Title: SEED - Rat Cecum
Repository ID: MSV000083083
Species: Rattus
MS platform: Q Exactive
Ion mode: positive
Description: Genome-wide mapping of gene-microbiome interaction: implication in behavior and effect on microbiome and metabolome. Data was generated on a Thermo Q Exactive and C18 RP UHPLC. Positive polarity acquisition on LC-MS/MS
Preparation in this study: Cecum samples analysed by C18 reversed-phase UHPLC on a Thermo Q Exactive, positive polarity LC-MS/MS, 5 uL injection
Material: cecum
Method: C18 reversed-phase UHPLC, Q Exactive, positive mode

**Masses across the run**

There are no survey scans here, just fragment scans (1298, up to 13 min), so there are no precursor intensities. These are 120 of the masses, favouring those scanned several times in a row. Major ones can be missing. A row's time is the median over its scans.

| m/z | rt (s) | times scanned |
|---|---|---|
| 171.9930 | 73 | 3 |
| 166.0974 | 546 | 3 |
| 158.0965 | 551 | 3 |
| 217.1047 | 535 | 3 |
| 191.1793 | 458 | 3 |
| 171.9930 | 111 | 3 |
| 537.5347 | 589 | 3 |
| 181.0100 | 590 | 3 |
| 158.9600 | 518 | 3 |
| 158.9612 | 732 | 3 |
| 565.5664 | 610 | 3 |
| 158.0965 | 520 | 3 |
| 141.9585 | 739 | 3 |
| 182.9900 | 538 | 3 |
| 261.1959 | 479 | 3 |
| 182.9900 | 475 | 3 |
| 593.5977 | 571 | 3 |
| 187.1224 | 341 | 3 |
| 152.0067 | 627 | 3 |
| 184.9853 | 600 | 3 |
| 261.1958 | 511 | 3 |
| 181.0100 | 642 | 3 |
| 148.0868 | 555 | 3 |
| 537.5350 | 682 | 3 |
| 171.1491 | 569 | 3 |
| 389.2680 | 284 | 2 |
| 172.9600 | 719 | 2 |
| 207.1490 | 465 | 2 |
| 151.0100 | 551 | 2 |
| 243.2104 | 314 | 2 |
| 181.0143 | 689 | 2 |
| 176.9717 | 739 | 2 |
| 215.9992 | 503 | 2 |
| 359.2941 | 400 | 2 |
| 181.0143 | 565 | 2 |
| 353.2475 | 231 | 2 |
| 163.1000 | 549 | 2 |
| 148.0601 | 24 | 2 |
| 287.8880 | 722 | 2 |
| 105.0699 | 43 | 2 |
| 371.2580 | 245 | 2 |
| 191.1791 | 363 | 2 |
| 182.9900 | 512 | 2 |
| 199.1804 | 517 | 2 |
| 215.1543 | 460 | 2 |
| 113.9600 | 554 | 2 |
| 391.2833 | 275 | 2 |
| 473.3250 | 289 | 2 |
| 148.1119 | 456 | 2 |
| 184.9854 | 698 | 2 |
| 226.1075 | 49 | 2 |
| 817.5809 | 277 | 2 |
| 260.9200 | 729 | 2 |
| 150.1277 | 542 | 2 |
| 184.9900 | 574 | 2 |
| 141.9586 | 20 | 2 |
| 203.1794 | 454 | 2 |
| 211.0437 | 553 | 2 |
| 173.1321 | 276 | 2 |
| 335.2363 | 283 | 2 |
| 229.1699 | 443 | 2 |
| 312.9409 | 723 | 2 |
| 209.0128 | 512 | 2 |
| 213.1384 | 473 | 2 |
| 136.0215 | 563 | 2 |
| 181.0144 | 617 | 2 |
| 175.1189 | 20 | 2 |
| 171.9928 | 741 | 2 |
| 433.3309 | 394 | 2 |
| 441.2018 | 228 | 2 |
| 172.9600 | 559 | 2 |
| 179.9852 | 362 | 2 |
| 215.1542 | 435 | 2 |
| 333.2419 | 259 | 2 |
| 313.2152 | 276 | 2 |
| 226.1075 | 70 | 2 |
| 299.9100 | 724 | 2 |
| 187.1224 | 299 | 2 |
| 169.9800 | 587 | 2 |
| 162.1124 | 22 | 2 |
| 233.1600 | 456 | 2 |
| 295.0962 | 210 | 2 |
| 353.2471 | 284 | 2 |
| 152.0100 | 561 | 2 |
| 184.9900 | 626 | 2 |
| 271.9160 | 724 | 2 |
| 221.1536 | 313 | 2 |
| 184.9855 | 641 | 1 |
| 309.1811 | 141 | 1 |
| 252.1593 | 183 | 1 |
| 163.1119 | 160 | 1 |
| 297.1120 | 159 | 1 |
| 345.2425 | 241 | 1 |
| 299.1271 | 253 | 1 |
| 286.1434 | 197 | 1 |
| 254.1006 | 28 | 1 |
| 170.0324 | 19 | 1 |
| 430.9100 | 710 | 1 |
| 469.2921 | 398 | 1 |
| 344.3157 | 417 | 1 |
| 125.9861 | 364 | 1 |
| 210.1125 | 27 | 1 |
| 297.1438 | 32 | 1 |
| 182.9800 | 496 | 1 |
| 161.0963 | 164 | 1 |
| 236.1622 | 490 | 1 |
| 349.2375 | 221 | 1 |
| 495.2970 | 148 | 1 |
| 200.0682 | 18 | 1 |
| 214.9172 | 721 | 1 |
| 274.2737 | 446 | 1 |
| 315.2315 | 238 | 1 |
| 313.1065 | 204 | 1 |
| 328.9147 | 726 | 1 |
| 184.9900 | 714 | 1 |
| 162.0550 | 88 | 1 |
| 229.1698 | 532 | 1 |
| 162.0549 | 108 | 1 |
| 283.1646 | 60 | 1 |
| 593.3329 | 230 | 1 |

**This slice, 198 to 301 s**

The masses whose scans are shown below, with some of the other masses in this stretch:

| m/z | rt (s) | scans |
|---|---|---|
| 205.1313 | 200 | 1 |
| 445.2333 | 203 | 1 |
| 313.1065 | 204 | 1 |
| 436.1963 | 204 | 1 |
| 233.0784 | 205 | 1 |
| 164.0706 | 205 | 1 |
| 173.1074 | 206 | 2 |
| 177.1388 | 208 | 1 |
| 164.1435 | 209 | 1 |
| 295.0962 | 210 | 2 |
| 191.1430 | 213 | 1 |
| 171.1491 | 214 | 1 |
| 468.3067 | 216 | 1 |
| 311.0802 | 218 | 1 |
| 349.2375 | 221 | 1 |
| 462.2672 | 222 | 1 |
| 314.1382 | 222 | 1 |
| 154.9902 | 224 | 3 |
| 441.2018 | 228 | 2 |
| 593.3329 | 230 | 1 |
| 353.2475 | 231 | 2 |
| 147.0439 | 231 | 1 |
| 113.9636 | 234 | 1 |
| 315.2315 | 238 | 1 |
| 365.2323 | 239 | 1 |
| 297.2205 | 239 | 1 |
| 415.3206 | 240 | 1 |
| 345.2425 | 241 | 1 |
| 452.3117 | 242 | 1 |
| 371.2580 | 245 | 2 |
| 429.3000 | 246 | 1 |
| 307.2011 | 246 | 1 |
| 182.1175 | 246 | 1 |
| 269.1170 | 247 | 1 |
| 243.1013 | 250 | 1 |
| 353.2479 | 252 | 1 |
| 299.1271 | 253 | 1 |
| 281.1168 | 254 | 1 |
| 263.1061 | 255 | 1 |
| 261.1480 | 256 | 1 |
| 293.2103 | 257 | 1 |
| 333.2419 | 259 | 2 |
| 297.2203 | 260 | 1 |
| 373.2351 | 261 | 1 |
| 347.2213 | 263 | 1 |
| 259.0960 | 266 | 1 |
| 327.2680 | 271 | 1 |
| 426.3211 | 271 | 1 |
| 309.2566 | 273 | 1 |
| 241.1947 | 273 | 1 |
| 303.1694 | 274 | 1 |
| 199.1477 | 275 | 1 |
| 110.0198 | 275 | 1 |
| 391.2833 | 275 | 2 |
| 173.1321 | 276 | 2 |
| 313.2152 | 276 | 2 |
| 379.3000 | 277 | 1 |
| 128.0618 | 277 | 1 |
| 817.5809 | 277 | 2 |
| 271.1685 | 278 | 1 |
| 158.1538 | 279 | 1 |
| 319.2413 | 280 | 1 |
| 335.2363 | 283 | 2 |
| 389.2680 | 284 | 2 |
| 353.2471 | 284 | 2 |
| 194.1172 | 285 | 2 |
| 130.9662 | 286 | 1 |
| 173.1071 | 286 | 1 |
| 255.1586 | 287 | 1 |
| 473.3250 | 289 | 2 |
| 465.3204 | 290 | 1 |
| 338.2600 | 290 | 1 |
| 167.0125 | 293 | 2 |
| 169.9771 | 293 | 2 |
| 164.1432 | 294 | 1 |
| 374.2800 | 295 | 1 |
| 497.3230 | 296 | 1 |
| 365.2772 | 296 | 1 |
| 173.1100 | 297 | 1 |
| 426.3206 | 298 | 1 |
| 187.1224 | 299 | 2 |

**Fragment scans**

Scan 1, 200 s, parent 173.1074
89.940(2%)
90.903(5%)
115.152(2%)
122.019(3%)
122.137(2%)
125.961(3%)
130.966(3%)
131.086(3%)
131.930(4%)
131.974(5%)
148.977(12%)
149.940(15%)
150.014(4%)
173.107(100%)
Reads as inorganic or metal-containing ion. Estimated probability 0.80.

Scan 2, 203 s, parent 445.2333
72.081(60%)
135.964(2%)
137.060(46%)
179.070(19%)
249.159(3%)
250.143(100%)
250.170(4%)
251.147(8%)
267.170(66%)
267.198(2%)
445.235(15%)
Tentatively JBIR-94, COc1cc(CCC(=O)NCCCCNC(=O)CCc2ccc(O)c(OC)c2)ccc1O (C24H32N2O6, [M+H]+). Estimated probability 0.70. Class: Phenols.
Possible structures for C24H32N2O6 [M+H]+ (probability): JBIR-94, COc1cc(CCC(=O)NCCCCNC(=O)CCc2ccc(O)c(OC)c2)ccc1O 0.70; none of these 0.30
Peaks: 72.081 C4H10N+; 137.060 C8H9O2+; 179.070 C10H11O3+; 250.143 C14H20NO3+ loss of C10H13NO3; 267.170 C14H23N2O3+ loss of C10H10O3; 445.235 precursor

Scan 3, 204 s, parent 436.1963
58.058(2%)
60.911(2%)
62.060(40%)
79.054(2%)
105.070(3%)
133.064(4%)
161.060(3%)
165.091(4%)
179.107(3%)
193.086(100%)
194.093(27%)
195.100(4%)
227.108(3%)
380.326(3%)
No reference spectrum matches. Formula candidates: C22H30NO8+ 0.85. If C22H30NO8+: peaks explained: 193.086 C11H13O3+, 165.091 C10H13O2+, 133.064 C9H9O+.

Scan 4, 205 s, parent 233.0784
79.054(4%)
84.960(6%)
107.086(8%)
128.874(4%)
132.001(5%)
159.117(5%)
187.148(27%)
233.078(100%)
Ion formula C11H14NaO4+; adduct and structure open. This scan alone may not settle the call.

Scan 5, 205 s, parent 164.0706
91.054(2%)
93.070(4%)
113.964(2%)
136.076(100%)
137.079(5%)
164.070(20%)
Ion formula C9H10NO2+; adduct and structure open. This scan alone may not settle the call. Estimated probability 0.98.
Possible structures for C9H11NO3 [M+H-H2O]+ (probability): Tyrosine, NC(Cc1ccc(O)cc1)C(=O)O 0.27; none of these 0.73
Peaks: 93.070 C7H9+ loss of C2HNO2; 136.076 C8H10NO+ loss of CO; 164.070 precursor

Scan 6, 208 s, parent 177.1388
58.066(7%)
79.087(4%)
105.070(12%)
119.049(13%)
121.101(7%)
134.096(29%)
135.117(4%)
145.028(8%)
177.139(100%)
Likely formula C11H16N2 ([M+H]+, ion C11H17N2+). Estimated probability 0.76.
Peaks: 58.066 C3H8N+ loss of C8H9N; 105.070 C8H9+ loss of C3H8N2; 121.101 C9H13+ loss of C2H4N2; 134.096 C9H12N+ loss of C2H5N; 135.117 C10H15+ loss of CH2N2; 177.139 precursor

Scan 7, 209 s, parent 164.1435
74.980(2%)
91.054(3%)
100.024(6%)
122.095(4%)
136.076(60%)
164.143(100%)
Ion formula C11H18N+; adduct and structure open.

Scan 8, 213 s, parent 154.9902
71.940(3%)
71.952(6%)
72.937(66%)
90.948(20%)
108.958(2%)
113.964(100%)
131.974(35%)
Reads as inorganic or metal-containing ion. Estimated probability 0.80.

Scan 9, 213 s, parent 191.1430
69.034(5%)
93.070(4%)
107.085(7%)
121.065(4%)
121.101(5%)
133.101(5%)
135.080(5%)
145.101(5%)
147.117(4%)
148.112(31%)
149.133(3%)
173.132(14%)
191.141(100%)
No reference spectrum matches. No confident formula. Mass differences fit H2O to 173.132, C2H6O to 145.101, C4H8 to 135.080. Low-mass fragments fit 173.132 C13H17+, 148.112 C10H14N+, 147.117 C11H15+, 145.101 C11H13+, 135.080 C9H11O+, 133.101 C10H13+, 121.101 C9H13+, 121.065 C8H9O+, 107.085 C8H11+, 93.070 C7H9+, 69.034 C4H5O+.

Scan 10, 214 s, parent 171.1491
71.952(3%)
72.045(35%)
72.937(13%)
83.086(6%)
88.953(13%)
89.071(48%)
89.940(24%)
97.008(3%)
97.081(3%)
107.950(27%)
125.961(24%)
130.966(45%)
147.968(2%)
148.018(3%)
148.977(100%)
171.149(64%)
Tentative composition C9H19N2O+. Much of the strong signal is not assigned to this ion.

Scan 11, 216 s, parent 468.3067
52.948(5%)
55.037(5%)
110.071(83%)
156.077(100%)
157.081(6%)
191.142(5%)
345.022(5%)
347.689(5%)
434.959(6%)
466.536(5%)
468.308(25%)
Ion formula C24H42N3O6+; adduct and structure open. Estimated probability 0.93. Class: Carboxylic acids and derivatives. This scan alone may not settle the call.
Peaks: 110.071 C5H8N3+; 156.077 C6H10N3O2+; 468.308 precursor

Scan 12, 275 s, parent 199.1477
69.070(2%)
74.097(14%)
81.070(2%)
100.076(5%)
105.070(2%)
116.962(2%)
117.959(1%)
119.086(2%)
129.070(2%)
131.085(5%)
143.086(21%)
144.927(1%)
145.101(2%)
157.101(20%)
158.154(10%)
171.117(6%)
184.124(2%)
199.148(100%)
Tentative composition C15H19+. Estimated probability 0.64.
Peaks: 69.070 C5H9+ loss of C10H10; 81.070 C6H9+ loss of C9H10; 105.070 C8H9+ loss of C7H10; 119.086 C9H11+ loss of C6H8; 129.070 C10H9+ loss of C5H10; 131.085 C10H11+ loss of C5H8; 143.086 C11H11+ loss of C4H8; 145.101 C11H13+ loss of C4H6; 157.101 C12H13+ loss of C3H6; 171.117 C13H15+ loss of C2H4; 184.124 C14H16+•; 199.148 precursor

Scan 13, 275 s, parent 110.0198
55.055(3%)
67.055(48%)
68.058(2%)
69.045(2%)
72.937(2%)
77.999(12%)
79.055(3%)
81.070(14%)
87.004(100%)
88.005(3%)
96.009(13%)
Reads as inorganic or metal-containing ion. This scan alone may not settle the call. Estimated probability 0.90.

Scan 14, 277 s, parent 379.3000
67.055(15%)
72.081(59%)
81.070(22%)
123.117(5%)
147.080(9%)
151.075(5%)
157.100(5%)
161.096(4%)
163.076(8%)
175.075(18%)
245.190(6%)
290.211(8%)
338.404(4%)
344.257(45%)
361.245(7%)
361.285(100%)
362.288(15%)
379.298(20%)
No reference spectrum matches. No confident formula. Low-mass fragments fit 81.070 C6H9+, 72.081 C4H10N+, 67.055 C5H7+.

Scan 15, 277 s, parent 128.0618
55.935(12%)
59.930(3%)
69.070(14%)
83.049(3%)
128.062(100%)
Reads as inorganic or metal-containing ion. This scan alone may not settle the call. Estimated probability 0.75.

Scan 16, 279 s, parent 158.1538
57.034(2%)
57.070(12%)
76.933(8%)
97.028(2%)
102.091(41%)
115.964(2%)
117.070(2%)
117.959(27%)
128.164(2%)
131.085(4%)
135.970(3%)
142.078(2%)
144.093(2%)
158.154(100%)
Likely formula C9H19NO ([M+H]+, ion C9H20NO+). Estimated probability 0.89.
Peaks: 57.034 C3H5O+ loss of C6H15N; 57.070 C4H9+ loss of C5H11NO; 102.091 C5H12NO+ loss of C4H8; 158.154 precursor

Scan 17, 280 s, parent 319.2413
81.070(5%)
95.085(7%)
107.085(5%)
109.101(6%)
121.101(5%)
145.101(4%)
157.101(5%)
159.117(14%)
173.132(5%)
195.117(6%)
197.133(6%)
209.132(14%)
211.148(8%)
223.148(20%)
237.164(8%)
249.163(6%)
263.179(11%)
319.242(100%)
Tentative composition C24H31+. Estimated probability 0.77.
Peaks: 81.070 C6H9+; 95.085 C7H11+; 107.085 C8H11+; 109.101 C8H13+; 121.101 C9H13+ loss of C15H18; 145.101 C11H13+ loss of C13H18; 157.101 C12H13+ loss of C12H18; 159.117 C12H15+ loss of C12H16; 173.132 C13H17+ loss of C11H14; 195.117 C15H15+ loss of C9H16; 197.133 C15H17+ loss of C9H14; 209.132 C16H17+ loss of C8H14; 211.148 C16H19+ loss of C8H12; 223.148 C17H19+ loss of C7H12; 237.164 C18H21+ loss of C6H10; 249.163 C19H21+ loss of C5H10; 263.179 C20H23+ loss of C4H8; 319.242 precursor

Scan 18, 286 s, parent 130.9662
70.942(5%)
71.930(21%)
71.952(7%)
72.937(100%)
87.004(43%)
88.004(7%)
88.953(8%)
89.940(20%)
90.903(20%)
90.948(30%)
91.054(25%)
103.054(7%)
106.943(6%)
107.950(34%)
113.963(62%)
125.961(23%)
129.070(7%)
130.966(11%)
Reads as inorganic or metal-containing ion. Estimated probability 0.80.

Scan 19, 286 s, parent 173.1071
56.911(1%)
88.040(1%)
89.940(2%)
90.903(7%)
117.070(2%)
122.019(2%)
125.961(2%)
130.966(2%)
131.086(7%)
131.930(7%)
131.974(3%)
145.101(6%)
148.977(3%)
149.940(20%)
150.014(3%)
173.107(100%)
Ion formula C11H13N2+; adduct and structure open. This scan alone may not settle the call.

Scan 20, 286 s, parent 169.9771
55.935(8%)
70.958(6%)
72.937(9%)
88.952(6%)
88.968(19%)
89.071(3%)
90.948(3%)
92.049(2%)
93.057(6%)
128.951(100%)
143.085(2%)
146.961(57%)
Reads as inorganic or metal-containing ion. Estimated probability 0.80.

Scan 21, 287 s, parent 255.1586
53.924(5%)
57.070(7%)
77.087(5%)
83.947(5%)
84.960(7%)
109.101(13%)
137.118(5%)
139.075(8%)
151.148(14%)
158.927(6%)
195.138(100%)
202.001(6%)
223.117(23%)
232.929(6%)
Likely formula C14H22O4 ([M+H]+, ion C14H23O4+). Estimated probability 0.85.
Peaks: 57.070 C4H9+ loss of C10H14O4; 109.101 C8H13+ loss of C6H10O4; 139.075 C8H11O2+ loss of C6H12O2; 151.148 C11H19+ loss of C3H4O4; 195.138 C12H19O2+ loss of C2H4O2

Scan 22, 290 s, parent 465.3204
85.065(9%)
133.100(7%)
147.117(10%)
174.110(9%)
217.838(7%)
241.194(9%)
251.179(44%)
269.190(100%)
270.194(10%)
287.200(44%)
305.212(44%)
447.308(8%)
Likely formula C27H44O6 ([M+H]+, ion C27H45O6+). Estimated probability 0.94. Class: Steroids and steroid derivatives.
Possible structures for C27H44O6 [M+H]+ (probability): atroviolacegenin, CC1C2C(CC3C4CC(O)C5CC(O)C(O)CC5(C)C4CCC32C)OC12CCC(CO)CO2 0.30; none of these 0.70
Peaks: 85.065 C5H9O+; 133.100 C10H13+; 147.117 C11H15+; 251.179 C19H23+; 287.200 C19H27O2+ loss of C8H18O4; 305.212 C19H29O3+ loss of C8H16O3

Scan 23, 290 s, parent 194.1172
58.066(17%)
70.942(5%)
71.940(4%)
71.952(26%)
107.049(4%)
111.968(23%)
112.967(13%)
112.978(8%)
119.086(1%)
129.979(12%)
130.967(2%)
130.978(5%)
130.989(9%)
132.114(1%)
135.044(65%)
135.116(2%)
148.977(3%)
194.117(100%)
Likely formula C11H16NO2 ([M]+, ion C11H16NO2+).

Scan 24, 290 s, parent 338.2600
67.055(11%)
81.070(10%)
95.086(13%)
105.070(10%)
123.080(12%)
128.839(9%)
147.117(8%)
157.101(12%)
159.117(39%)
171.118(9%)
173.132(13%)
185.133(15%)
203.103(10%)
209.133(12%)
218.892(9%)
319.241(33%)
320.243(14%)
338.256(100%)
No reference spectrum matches. No confident formula. Low-mass fragments fit 173.132 C13H17+, 159.117 C12H15+, 157.101 C12H13+, 147.117 C11H15+, 123.080 C8H11O+, 105.070 C8H9+, 95.086 C7H11+, 81.070 C6H9+, 67.055 C5H7+.

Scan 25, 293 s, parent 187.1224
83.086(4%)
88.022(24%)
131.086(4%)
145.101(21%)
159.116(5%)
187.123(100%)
Tentative composition C12H15N2+. This scan alone may not settle the call.

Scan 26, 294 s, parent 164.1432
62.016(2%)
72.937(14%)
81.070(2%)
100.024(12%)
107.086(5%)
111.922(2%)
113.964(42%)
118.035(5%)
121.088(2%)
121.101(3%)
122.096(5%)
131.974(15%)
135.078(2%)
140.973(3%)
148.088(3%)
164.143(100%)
Ion formula C11H18N+; adduct and structure open. This scan alone may not settle the call.

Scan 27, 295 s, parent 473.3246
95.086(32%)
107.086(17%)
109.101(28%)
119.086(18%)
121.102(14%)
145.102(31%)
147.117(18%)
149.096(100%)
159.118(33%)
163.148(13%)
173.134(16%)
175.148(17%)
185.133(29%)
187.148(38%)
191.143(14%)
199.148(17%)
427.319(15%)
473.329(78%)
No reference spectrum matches. No confident formula. Mass differences fit CH2O2 to 427.319. Low-mass fragments fit 163.148 C12H19+, 149.096 C10H13O+, 147.117 C11H15+, 145.102 C11H13+, 121.102 C9H13+, 119.086 C9H11+, 109.101 C8H13+, 107.086 C8H11+, 95.086 C7H11+.

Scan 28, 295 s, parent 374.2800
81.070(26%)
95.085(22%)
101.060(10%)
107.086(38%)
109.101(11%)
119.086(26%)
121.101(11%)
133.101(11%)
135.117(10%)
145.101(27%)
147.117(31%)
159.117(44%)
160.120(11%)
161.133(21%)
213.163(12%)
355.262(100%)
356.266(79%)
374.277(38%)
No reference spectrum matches. No confident formula. Low-mass fragments fit 161.133 C12H17+, 159.117 C12H15+, 147.117 C11H15+, 145.101 C11H13+, 135.117 C10H15+, 133.101 C10H13+, 121.101 C9H13+, 119.086 C9H11+, 109.101 C8H13+, 107.086 C8H11+, 101.060 C5H9O2+, 95.085 C7H11+, 81.070 C6H9+.

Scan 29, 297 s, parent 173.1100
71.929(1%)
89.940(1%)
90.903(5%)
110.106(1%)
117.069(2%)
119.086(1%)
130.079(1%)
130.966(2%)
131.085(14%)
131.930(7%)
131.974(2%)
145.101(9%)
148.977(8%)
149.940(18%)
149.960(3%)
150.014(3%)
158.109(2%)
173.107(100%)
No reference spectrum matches. No confident formula.

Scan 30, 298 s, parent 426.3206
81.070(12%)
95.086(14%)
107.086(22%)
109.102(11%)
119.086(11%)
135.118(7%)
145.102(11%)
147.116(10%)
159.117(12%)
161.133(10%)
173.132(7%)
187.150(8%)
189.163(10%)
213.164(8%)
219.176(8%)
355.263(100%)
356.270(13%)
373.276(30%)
Tentatively Muricholic acid, CC(CCC(=O)O)C1CCC2C3C(O)C(O)C4CC(O)CCC4(C)C3CCC12C (C24H40O5, [M+NH4]+). Estimated probability 0.69. Class: Steroids and steroid derivatives.
Possible structures for C24H40O5 [M+NH4]+ (probability): Muricholic acid, CC(CCC(=O)O)C1CCC2C3C(O)C(O)C4CC(O)CCC4(C)C3CCC12C 0.69; CC(CCC(=O)O)C1CCC2C3C(O)CC4CC(O)CCC4(C)C3C(O)CC12C 0.05; none of these 0.26
Peaks: 81.070 C6H9+; 95.086 C7H11+; 107.086 C8H11+; 109.102 C8H13+; 119.086 C9H11+; 135.118 C10H15+; 145.102 C11H13+; 147.116 C11H15+; 159.117 C12H15+; 161.133 C12H17+; 173.132 C13H17+; 189.163 C14H21+; 213.164 C16H21+; 355.263 C24H35O2+; 356.270 C24H36O2+•

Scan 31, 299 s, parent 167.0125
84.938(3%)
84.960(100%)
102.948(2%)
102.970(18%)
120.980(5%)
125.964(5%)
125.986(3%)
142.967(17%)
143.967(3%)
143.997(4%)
Reads as inorganic or metal-containing ion. Estimated probability 0.80.

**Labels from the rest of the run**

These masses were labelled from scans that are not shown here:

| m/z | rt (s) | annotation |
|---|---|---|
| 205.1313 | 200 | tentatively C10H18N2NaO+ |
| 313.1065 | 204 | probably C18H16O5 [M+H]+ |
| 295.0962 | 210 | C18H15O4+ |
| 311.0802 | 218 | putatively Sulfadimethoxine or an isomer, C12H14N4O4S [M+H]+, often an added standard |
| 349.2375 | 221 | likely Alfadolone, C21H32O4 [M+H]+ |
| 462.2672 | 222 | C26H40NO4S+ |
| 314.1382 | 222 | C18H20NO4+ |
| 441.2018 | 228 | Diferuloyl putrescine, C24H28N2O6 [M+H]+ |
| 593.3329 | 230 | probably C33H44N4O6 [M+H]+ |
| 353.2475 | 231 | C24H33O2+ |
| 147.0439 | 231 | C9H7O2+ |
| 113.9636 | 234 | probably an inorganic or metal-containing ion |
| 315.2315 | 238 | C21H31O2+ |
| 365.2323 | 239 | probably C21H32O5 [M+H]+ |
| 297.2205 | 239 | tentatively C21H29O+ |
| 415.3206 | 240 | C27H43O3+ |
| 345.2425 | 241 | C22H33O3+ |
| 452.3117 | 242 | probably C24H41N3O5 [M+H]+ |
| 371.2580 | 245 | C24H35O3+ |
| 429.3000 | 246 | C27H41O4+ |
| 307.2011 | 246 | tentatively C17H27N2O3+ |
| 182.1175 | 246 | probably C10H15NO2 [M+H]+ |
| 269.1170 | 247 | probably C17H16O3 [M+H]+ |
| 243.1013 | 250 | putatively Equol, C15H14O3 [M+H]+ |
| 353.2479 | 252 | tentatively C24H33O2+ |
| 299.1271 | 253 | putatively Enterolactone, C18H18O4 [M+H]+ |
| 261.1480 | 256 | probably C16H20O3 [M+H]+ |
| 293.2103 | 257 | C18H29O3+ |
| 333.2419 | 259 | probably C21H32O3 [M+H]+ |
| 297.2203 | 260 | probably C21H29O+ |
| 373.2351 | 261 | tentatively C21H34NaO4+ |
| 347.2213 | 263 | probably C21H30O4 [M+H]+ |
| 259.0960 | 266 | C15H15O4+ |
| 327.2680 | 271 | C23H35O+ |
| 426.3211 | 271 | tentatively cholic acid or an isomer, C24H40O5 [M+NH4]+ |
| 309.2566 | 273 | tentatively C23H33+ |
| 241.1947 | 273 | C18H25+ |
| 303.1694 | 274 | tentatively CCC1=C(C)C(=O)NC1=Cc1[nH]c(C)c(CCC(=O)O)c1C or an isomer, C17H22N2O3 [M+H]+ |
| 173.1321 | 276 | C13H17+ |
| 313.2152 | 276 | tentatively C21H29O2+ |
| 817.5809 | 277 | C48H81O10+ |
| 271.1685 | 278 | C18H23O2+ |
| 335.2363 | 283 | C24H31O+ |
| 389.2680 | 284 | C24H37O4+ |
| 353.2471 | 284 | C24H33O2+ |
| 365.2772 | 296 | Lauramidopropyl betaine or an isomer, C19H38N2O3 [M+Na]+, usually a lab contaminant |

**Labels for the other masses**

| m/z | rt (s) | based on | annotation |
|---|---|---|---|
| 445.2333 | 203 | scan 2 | tentatively JBIR-94, C24H32N2O6 [M+H]+ |
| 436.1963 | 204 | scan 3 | unknown |
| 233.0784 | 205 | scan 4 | probably C11H14NaO4+ |
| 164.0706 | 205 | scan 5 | probably C9H10NO2+ |
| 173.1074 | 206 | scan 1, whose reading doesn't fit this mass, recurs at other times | unknown (perhaps background, or a peak's tail) |
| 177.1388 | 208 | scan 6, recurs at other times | probably C11H16N2 [M+H]+ (perhaps background, or a peak's tail) |
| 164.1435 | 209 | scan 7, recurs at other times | probably C11H18N+ (perhaps background, or a peak's tail) |
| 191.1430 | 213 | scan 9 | unknown |
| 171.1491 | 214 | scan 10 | tentatively C9H19N2O+ (the spectrum may be mixed) |
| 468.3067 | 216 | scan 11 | probably C24H42N3O6+ |
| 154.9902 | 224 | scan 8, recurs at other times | probably an inorganic or metal-containing ion (perhaps background, or a peak's tail) |
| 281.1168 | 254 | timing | probably [M+H-H2O]+ of the molecule that gives 299.1271 (putatively Enterolactone) |
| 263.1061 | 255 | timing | probably [M+H-2H2O]+ of the molecule that gives 299.1271 (putatively Enterolactone) |
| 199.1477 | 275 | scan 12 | tentatively C15H19+ |
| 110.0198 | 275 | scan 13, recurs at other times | probably an inorganic or metal-containing ion (perhaps background, or a peak's tail) |
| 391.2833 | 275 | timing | probably [M+H-H2O]+ of the molecule that gives 426.3211 (tentatively cholic acid or an isomer) |
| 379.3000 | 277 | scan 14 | unknown |
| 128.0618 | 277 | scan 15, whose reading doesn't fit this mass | unknown |
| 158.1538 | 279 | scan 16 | probably C9H19NO [M+H]+ |
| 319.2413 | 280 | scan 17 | tentatively C24H31+ |
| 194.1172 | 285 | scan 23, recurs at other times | probably C11H16NO2 [M]+ (perhaps background, or a peak's tail) |
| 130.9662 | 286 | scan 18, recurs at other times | probably an inorganic or metal-containing ion (perhaps background, or a peak's tail) |
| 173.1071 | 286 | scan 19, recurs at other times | probably C11H13N2+ (perhaps background, or a peak's tail) |
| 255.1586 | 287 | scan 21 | probably C14H22O4 [M+H]+ |
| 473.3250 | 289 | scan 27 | unknown |
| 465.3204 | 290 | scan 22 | probably C27H44O6 [M+H]+ |
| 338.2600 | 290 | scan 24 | unknown |
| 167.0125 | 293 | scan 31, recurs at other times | probably an inorganic or metal-containing ion (perhaps background, or a peak's tail) |
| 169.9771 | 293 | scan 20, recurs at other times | probably an inorganic or metal-containing ion (perhaps background, or a peak's tail) |
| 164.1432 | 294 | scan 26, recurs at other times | probably C11H18N+ (perhaps background, or a peak's tail) |
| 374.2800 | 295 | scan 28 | unknown |
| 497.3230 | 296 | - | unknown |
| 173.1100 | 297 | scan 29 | unknown |
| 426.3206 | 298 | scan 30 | tentatively Muricholic acid, C24H40O5 [M+NH4]+ |
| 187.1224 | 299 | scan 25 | tentatively C12H15N2+ |

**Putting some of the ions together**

- At 253 s, 3 masses probably come from one molecule, putatively Enterolactone (C18H18O4): 299.1271 [M+H]+, 281.1168 [M+H-H2O]+ and 263.1061 [M+H-2H2O]+.
- At 271 s, 2 masses probably come from one molecule, tentatively cholic acid or an isomer (C24H40O5): 426.3211 [M+NH4]+ and 391.2833 [M+H-H2O]+.